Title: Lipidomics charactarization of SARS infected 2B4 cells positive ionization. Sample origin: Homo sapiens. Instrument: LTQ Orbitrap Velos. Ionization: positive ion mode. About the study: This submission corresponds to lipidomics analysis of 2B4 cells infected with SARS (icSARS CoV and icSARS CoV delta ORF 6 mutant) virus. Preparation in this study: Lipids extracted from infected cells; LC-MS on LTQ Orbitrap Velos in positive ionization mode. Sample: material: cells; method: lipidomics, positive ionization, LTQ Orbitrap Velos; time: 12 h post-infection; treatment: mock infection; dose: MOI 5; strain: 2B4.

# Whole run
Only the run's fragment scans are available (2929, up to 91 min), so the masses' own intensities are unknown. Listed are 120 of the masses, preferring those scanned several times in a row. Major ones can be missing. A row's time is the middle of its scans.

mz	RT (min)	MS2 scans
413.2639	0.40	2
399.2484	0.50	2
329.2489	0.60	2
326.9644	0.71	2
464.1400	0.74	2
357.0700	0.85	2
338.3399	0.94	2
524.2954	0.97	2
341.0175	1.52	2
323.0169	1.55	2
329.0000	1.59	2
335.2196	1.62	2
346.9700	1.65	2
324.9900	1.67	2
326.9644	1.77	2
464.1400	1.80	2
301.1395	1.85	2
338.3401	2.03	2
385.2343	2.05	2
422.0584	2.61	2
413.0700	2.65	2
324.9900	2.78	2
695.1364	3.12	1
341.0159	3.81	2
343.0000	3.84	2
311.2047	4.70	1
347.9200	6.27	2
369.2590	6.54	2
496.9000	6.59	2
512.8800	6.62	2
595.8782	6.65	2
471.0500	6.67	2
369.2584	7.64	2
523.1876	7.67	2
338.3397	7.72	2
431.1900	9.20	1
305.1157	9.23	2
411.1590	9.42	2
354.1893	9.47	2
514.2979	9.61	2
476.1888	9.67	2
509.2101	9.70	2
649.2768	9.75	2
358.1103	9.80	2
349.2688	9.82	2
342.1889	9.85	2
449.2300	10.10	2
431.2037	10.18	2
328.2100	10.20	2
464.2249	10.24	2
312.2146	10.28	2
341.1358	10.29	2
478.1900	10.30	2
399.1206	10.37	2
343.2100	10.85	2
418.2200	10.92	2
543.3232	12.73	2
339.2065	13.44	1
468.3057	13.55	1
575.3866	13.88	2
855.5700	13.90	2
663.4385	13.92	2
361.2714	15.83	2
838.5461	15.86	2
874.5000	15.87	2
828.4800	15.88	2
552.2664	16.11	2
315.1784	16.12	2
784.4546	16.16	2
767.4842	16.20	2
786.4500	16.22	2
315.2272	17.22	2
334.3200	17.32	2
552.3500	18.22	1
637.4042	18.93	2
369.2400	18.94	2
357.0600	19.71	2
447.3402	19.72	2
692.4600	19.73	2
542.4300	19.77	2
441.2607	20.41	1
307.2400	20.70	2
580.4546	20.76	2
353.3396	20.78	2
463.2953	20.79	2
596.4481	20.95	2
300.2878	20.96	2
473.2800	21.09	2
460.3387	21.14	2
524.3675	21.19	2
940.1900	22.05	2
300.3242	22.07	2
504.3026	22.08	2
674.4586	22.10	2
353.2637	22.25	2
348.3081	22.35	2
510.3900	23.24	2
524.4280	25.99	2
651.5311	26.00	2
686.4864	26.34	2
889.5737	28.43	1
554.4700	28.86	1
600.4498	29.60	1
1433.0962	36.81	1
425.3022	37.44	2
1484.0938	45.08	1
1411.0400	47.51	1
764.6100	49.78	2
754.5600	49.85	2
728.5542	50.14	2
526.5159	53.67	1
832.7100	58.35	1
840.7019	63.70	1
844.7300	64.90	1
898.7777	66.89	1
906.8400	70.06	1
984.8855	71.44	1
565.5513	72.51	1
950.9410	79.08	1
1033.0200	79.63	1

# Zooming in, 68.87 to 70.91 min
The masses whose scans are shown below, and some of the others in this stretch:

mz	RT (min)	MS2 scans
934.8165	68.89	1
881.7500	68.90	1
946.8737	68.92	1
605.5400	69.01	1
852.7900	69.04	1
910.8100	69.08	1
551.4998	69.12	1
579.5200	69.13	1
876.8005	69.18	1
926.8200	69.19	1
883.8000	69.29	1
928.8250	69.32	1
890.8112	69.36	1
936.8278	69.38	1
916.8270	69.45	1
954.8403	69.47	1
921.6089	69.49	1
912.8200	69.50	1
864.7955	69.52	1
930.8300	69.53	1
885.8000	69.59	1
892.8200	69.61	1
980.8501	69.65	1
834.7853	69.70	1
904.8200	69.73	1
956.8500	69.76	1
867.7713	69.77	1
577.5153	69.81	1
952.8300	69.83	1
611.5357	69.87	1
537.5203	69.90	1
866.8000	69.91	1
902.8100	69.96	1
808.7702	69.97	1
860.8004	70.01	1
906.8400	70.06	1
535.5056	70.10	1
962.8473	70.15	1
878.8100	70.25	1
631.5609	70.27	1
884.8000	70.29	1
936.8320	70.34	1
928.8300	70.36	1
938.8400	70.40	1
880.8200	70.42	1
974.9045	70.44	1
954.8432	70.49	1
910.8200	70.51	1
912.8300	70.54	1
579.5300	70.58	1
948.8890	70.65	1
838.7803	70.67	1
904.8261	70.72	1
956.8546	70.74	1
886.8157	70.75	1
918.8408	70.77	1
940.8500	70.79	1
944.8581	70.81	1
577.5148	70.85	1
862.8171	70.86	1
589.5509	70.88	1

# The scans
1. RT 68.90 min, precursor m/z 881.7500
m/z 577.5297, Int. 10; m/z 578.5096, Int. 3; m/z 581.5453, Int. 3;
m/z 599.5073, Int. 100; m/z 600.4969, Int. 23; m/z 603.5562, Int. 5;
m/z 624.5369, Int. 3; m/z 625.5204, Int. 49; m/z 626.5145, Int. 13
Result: Ion C55H102NaO6+, likely [M+Na]+ of C55H102O6; structure open. Class: Glycerolipids. A better scan would help confirm this.
Peak assignments: 577.5297: C39H70NaO+; 599.5073: C39H67O4+; 603.5562: C36H75O6+; 625.5204: C39H70NaO4+

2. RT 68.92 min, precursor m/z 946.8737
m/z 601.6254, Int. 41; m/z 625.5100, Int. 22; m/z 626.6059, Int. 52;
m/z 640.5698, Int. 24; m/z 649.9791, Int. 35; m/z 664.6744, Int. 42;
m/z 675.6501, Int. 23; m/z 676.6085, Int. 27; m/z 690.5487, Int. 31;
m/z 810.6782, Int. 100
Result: Tentative composition C60H116NO6+.

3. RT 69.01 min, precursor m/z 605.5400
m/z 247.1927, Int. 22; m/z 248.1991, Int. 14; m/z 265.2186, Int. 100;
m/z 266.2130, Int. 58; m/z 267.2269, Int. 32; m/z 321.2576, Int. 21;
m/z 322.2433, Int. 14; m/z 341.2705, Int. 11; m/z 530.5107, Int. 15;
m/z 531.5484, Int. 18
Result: Tentative composition C39H73O4+. A better scan would help confirm this.

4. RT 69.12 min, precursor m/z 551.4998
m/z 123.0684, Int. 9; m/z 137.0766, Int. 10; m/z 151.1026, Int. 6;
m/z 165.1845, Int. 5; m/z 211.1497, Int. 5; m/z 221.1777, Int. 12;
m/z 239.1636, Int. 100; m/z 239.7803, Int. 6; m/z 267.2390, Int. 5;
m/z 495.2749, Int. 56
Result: The ion is C35H67O4+. Class: Glycerolipids. A better scan would help confirm this.
Peak assignments: 211.1497: C16H19+; 239.1636: C14H23O3+

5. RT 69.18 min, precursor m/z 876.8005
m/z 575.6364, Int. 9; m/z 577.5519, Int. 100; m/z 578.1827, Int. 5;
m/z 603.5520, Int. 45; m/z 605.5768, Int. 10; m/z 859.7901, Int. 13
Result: Tentative composition C55H106NO6+.
Peak assignments: 577.5519: C38H73O3+; 603.5520: C36H75O6+

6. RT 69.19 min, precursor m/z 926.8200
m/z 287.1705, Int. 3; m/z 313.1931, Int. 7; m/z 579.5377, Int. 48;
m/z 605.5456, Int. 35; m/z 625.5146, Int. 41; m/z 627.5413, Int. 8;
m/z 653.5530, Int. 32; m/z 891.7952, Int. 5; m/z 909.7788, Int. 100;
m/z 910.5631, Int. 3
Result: Ion C59H108NO6+, likely [M+NH4]+ of C59H104O6; structure open. Class: Glycerolipids.
Peak assignments: 313.1931: C24H25+; 579.5377: C37H71O4+; 605.5456: C39H73O4+; 625.5146: C41H69O4+; 653.5530: C43H73O4+; 909.7788: C59H105O6+ loss of NH3

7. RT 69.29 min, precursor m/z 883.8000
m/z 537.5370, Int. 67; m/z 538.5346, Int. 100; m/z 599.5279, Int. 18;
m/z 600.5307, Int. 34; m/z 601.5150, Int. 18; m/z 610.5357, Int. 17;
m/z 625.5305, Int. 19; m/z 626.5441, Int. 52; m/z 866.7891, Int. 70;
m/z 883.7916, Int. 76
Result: Tentative composition C57H104NO5+. What was isolated is the M+1 isotope of that ion.

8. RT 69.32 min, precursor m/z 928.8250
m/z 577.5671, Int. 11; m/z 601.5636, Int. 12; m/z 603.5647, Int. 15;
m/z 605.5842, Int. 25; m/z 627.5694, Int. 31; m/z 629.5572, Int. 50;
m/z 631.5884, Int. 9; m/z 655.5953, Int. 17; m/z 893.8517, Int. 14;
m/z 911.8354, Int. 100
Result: The ion is C59H110NO6+. Class: Glycerolipids. A better scan would help confirm this.
Peak assignments: 577.5671: C42H73+; 603.5647: C40H75O3+; 605.5842: C40H77O3+; 627.5694: C42H75O3+; 631.5884: C38H79O6+; 655.5953: C44H79O3+

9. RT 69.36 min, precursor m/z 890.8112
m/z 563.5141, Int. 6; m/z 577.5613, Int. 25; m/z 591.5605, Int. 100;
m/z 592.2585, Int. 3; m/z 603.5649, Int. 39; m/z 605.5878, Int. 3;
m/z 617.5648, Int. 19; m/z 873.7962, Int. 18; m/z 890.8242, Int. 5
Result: Tentative composition C56H108NO6+.
Peak assignments: 603.5649: C40H75O3+; 617.5648: C37H77O6+; 873.7962: C56H105O6+ loss of NH3

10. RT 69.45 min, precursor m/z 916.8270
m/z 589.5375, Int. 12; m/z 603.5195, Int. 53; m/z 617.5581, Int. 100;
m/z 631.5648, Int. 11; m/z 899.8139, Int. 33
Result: The ion is C58H110NO6+. Class: Glycerolipids.
Peak assignments: 589.5375: C35H73O6+; 631.5648: C41H75O4+

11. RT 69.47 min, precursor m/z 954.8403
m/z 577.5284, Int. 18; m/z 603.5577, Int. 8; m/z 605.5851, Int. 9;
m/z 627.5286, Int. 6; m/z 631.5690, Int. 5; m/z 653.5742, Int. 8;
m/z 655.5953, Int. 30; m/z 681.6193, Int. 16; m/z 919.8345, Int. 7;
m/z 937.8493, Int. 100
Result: The ion is C61H112NO6+. Class: Glycerolipids. A better scan would help confirm this.
Peak assignments: 577.5284: C41H69O+; 603.5577: C36H75O6+; 605.5851: C40H77O3+; 627.5286: C41H71O4+; 631.5690: C41H75O4+; 653.5742: C40H77O6+; 655.5953: C44H79O3+; 681.6193: C46H81O3+

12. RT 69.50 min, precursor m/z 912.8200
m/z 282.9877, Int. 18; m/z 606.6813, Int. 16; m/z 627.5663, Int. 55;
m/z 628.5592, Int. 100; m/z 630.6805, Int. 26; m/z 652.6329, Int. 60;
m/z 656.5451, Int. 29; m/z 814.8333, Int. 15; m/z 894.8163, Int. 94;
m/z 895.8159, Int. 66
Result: A weak lead: HexCer 49:0;O2, C55H109NO8, [M+H]+.
Peak assignments: 656.5451: C38H74NO7+; 894.8163: C55H108NO7+ loss of H2O

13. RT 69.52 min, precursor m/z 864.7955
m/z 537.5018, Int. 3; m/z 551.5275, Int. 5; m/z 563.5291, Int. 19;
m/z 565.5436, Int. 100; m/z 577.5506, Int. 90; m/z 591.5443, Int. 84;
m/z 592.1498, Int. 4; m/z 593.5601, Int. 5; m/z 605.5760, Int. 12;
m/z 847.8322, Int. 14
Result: Tentative composition C54H106NO6+. A better scan would help confirm this.
Peak assignments: 577.5506: C38H73O3+

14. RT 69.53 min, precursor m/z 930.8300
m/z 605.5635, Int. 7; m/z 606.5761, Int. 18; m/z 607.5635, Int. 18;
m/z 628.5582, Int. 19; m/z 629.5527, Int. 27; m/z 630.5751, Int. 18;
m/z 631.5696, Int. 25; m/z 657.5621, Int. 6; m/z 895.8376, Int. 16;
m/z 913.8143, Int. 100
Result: Tentative composition C59H110NO6+. What was isolated is the M+2 isotope of that ion.

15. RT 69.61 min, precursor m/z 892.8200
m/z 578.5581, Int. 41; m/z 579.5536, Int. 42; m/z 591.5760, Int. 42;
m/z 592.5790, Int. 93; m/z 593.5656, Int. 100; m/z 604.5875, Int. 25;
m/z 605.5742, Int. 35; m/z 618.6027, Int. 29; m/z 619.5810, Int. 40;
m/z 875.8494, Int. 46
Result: Tentative composition C56H110NO6+. A better scan would help confirm this.

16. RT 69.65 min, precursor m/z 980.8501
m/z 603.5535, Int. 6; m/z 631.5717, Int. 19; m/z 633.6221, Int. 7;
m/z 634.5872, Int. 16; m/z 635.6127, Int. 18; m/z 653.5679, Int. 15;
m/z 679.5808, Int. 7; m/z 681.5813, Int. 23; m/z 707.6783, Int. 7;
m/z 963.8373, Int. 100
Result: Tentative composition C63H114NO6+.
Peak assignments: 633.6221: C42H81O3+; 634.5872: C44H76NO+; 635.6127: C45H79O+; 653.5679: C40H77O6+; 679.5808: C42H79O6+; 681.5813: C45H77O4+; 963.8373: C63H111O6+ loss of NH3

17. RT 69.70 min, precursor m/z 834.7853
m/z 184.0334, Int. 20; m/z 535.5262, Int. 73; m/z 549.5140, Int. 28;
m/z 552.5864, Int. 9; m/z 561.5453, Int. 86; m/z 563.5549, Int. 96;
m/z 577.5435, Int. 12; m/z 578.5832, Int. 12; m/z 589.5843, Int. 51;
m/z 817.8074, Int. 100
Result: Tentative composition C53H104NO5+.
Peak assignments: 578.5832: C38H76NO2+; 589.5843: C40H77O2+

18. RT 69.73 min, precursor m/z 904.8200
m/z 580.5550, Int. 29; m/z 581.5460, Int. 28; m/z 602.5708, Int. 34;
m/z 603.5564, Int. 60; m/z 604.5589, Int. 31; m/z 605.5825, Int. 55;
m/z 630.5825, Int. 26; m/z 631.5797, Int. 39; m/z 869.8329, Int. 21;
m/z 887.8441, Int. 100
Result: Tentative composition C57H108NO6+. What was isolated is the M+2 isotope of that ion.

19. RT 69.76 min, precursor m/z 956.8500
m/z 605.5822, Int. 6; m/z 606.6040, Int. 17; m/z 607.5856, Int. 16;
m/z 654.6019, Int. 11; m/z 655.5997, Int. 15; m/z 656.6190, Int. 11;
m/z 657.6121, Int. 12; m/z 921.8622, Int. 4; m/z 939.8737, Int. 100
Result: Tentative composition C61H112NO6+. What was isolated is the M+2 isotope of that ion.

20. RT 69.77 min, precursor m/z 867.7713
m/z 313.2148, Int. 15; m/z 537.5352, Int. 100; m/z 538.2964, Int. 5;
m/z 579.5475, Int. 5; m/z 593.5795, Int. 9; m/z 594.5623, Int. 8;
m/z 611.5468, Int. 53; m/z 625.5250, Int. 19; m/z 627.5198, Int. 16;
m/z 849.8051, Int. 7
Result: Tentative composition C57H103O5+. A better scan would help confirm this.
Peak assignments: 313.2148: C21H29O2+; 537.5352: C39H69+; 579.5475: C41H71O+; 593.5795: C39H77O3+

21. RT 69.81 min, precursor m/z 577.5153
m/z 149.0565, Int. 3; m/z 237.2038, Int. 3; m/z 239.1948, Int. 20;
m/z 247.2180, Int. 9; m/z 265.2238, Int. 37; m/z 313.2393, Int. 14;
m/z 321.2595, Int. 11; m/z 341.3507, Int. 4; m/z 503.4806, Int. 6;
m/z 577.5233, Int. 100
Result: Tentative composition C37H69O4+. A better scan would help confirm this.

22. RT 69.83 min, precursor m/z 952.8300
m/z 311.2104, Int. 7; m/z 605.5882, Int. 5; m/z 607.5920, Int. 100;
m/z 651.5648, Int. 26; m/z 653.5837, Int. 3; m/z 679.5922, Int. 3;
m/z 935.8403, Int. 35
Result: Tentative composition C61H110NO6+. A better scan would help confirm this.
Peak assignments: 605.5882: C40H77O3+; 651.5648: C44H75O3+

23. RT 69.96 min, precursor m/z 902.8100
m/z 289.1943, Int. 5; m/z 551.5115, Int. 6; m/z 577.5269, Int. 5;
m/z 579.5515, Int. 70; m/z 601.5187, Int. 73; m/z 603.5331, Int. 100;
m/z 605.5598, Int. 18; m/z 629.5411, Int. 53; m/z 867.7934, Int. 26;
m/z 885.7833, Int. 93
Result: The ion is C57H108NO6+. Class: Glycerolipids.
Peak assignments: 289.1943: C22H25+; 601.5187: C39H69O4+; 603.5331: C39H71O4+; 629.5411: C41H73O4+; 885.7833: C57H105O6+ loss of NH3

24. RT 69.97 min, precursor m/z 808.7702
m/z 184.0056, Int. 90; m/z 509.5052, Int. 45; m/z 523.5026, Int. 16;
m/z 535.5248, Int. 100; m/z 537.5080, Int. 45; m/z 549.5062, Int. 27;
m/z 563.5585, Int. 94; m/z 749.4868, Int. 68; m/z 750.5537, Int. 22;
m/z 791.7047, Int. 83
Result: The ion is C51H102NO5+. A better scan would help confirm this.

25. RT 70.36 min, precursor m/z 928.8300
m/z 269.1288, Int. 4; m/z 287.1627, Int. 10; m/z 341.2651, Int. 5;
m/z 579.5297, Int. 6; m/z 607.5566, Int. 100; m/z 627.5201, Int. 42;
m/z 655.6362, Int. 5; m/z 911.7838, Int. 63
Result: Tentative composition C59H110NO6+. Class: Glycerolipids.
Peak assignments: 287.1627: C18H23O3+; 341.2651: C20H37O4+; 579.5297: C37H71O4+; 607.5566: C39H75O4+; 655.6362: C45H83O2+

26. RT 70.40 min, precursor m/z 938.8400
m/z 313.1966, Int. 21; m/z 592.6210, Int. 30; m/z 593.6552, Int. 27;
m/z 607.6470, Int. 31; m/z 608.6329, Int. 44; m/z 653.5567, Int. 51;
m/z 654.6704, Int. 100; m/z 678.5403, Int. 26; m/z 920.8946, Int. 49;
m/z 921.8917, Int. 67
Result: Tentative composition C61H110NO5+. What was isolated is the M+2 isotope of that ion.

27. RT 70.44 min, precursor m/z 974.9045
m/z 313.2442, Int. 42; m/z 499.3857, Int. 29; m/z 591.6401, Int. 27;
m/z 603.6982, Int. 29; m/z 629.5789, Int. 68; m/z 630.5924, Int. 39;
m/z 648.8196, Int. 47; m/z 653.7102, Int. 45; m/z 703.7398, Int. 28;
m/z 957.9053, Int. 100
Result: Tentative composition C62H120NO6+.

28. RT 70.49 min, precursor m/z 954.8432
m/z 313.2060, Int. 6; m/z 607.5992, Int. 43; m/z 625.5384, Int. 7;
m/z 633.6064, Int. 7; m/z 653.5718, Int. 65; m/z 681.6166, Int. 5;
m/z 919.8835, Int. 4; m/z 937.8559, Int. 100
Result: The ion is C61H112NO6+. Class: Glycerolipids.
Peak assignments: 607.5992: C40H79O3+; 625.5384: C38H73O6+; 653.5718: C40H77O6+; 681.6166: C46H81O3+

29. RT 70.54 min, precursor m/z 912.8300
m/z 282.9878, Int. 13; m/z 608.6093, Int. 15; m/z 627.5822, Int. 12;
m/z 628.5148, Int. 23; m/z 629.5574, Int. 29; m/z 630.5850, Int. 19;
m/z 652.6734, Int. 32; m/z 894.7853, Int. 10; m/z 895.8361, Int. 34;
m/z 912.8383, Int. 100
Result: Tentative composition C59H110NO5+. A better scan would help confirm this.
Peak assignments: 608.6093: C43H78N+; 627.5822: C39H79O5+; 630.5850: C41H76NO3+; 652.6734: C46H86N+; 912.8383: C59H110NO5+ (precursor)

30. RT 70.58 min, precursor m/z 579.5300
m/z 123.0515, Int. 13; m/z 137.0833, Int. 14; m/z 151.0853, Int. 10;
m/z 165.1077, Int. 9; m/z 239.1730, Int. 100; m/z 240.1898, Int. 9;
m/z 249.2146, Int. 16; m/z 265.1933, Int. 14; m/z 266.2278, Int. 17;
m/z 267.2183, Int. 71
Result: The ion is C37H71O4+. A better scan would help confirm this.

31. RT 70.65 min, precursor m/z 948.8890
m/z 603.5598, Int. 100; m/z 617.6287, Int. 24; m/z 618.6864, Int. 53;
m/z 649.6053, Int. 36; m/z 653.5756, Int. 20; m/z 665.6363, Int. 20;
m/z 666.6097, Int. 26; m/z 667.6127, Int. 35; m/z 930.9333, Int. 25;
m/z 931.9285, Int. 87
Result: Tentative composition C60H118NO6+. Class: Glycerolipids.
Peak assignments: 603.5598: C36H75O6+; 618.6864: C43H88N+; 649.6053: C42H81O4+; 653.5756: C40H77O6+; 665.6363: C43H85O4+

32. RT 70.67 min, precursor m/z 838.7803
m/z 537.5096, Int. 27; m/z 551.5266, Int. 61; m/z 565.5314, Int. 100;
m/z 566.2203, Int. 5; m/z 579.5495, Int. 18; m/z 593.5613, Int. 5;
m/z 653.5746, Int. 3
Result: The ion is C52H104NO6+. Class: Glycerolipids.

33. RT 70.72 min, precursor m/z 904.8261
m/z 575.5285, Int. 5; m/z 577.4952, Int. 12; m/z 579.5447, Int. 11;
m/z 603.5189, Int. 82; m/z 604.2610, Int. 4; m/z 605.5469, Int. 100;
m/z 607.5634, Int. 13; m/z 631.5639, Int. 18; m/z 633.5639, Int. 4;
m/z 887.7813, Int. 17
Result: Tentative composition C57H110NO6+. A better scan would help confirm this.
Peak assignments: 575.5285: C34H71O6+; 605.5469: C39H73O4+; 607.5634: C39H75O4+; 631.5639: C41H75O4+

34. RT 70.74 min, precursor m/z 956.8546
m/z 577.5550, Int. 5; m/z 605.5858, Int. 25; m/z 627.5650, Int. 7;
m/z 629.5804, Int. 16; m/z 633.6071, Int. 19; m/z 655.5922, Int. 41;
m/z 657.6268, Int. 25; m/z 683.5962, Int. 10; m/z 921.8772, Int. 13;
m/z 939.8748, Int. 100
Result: Tentative composition C61H114NO6+.
Peak assignments: 577.5550: C38H73O3+; 605.5858: C40H77O3+; 627.5650: C42H75O3+; 629.5804: C42H77O3+; 655.5922: C44H79O3+; 683.5962: C45H79O4+

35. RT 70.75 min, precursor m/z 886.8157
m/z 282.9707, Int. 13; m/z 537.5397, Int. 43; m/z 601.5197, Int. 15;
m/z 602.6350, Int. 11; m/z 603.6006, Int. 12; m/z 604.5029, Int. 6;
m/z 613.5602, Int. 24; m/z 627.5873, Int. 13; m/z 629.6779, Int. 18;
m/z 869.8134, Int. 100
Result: Tentative composition C57H108NO5+.
Peak assignments: 537.5397: C39H69+; 601.5197: C39H69O4+; 603.6006: C41H79O2+; 627.5873: C39H79O5+

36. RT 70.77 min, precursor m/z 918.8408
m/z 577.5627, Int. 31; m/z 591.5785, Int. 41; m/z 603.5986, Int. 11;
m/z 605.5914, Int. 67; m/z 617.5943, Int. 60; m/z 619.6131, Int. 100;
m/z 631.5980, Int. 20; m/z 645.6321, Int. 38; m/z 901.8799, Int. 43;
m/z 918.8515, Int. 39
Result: Tentative composition C58H112NO6+.

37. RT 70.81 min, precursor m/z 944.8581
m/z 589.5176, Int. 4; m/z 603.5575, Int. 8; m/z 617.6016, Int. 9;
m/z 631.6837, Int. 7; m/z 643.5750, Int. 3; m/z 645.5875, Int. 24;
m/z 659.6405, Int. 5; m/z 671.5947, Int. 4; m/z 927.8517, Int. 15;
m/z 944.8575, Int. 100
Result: Tentative composition C60H114NO6+. Class: Glycerolipids.
Peak assignments: 589.5176: C38H69O4+; 603.5575: C36H75O6+; 671.5947: C44H79O4+; 944.8575: C60H114NO6+ (precursor)

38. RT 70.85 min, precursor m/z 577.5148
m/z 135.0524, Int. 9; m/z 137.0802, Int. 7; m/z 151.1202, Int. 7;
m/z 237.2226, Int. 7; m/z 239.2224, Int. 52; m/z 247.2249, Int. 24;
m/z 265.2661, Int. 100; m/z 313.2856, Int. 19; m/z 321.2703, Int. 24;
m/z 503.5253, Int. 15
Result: The ion is C37H69O4+. A better scan would help confirm this.

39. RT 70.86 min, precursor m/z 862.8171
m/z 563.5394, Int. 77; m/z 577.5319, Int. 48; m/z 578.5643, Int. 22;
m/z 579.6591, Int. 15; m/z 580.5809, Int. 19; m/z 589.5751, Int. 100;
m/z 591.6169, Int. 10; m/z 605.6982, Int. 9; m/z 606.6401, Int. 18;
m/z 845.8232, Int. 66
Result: Tentative composition C55H108NO5+. Class: Glycerolipids. A better scan would help confirm this.
Peak assignments: 563.5394: C37H71O3+; 605.6982: C43H89+

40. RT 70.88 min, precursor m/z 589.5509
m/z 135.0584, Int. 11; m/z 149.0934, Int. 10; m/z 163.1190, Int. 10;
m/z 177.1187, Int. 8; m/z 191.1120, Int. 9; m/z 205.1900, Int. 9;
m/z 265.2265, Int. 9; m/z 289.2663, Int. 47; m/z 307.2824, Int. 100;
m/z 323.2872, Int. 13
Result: Tentative composition C39H73O3+. A better scan would help confirm this. Some main peaks are unassigned, so the spectrum may be mixed.

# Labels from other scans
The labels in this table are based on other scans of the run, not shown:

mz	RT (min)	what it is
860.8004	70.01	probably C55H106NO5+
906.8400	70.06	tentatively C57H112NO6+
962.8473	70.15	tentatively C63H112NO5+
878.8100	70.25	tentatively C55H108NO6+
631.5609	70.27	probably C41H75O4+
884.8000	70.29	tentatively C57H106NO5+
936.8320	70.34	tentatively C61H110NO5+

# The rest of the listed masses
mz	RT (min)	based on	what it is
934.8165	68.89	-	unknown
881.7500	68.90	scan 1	probably C55H102O6 [M+Na]+
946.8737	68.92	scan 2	tentatively C60H116NO6+
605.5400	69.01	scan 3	tentatively C39H73O4+
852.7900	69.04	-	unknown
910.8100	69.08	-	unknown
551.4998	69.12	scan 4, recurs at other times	probably C35H67O4+ (perhaps background, or a peak's tail)
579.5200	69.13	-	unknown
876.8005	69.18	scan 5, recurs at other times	tentatively C55H106NO6+ (perhaps background, or a peak's tail)
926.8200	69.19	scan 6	probably C59H104O6 [M+NH4]+
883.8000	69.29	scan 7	perhaps an isotope peak of C57H104NO5+
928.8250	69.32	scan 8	probably C59H110NO6+
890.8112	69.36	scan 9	tentatively C56H108NO6+
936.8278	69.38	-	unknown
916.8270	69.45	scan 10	C58H110NO6+
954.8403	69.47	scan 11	probably C61H112NO6+
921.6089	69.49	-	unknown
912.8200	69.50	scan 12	tentatively HexCer 49:0;O2, C55H109NO8 [M+H]+
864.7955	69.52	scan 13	tentatively C54H106NO6+
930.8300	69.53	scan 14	perhaps an isotope peak of C59H110NO6+
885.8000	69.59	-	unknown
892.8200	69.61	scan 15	tentatively C56H110NO6+
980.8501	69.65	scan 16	tentatively C63H114NO6+
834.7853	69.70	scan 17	tentatively C53H104NO5+
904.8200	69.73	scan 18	perhaps an isotope peak of C57H108NO6+
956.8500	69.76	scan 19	perhaps an isotope peak of C61H112NO6+
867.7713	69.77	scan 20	tentatively C57H103O5+
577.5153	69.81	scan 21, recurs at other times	tentatively C37H69O4+ (perhaps background, or a peak's tail)
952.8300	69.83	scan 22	tentatively C61H110NO6+
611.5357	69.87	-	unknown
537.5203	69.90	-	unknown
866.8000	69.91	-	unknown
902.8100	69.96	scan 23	C57H108NO6+
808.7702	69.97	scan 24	probably C51H102NO5+
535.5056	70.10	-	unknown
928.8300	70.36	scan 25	tentatively C59H110NO6+
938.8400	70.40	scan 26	perhaps an isotope peak of C61H110NO5+
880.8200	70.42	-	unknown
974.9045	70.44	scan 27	tentatively C62H120NO6+
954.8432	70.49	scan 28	C61H112NO6+
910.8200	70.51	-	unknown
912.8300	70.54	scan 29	tentatively C59H110NO5+
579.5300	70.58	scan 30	probably C37H71O4+
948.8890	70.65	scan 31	tentatively C60H118NO6+
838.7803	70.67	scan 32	C52H104NO6+
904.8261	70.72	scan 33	tentatively C57H110NO6+
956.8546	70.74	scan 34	tentatively C61H114NO6+
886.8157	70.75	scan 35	tentatively C57H108NO5+
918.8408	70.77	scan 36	tentatively C58H112NO6+
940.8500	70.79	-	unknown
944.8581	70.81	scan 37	tentatively C60H114NO6+
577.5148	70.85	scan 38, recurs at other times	probably C37H69O4+ (perhaps background, or a peak's tail)
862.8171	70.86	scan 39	tentatively C55H108NO5+
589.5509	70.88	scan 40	tentatively C39H73O3+ (the spectrum may be mixed)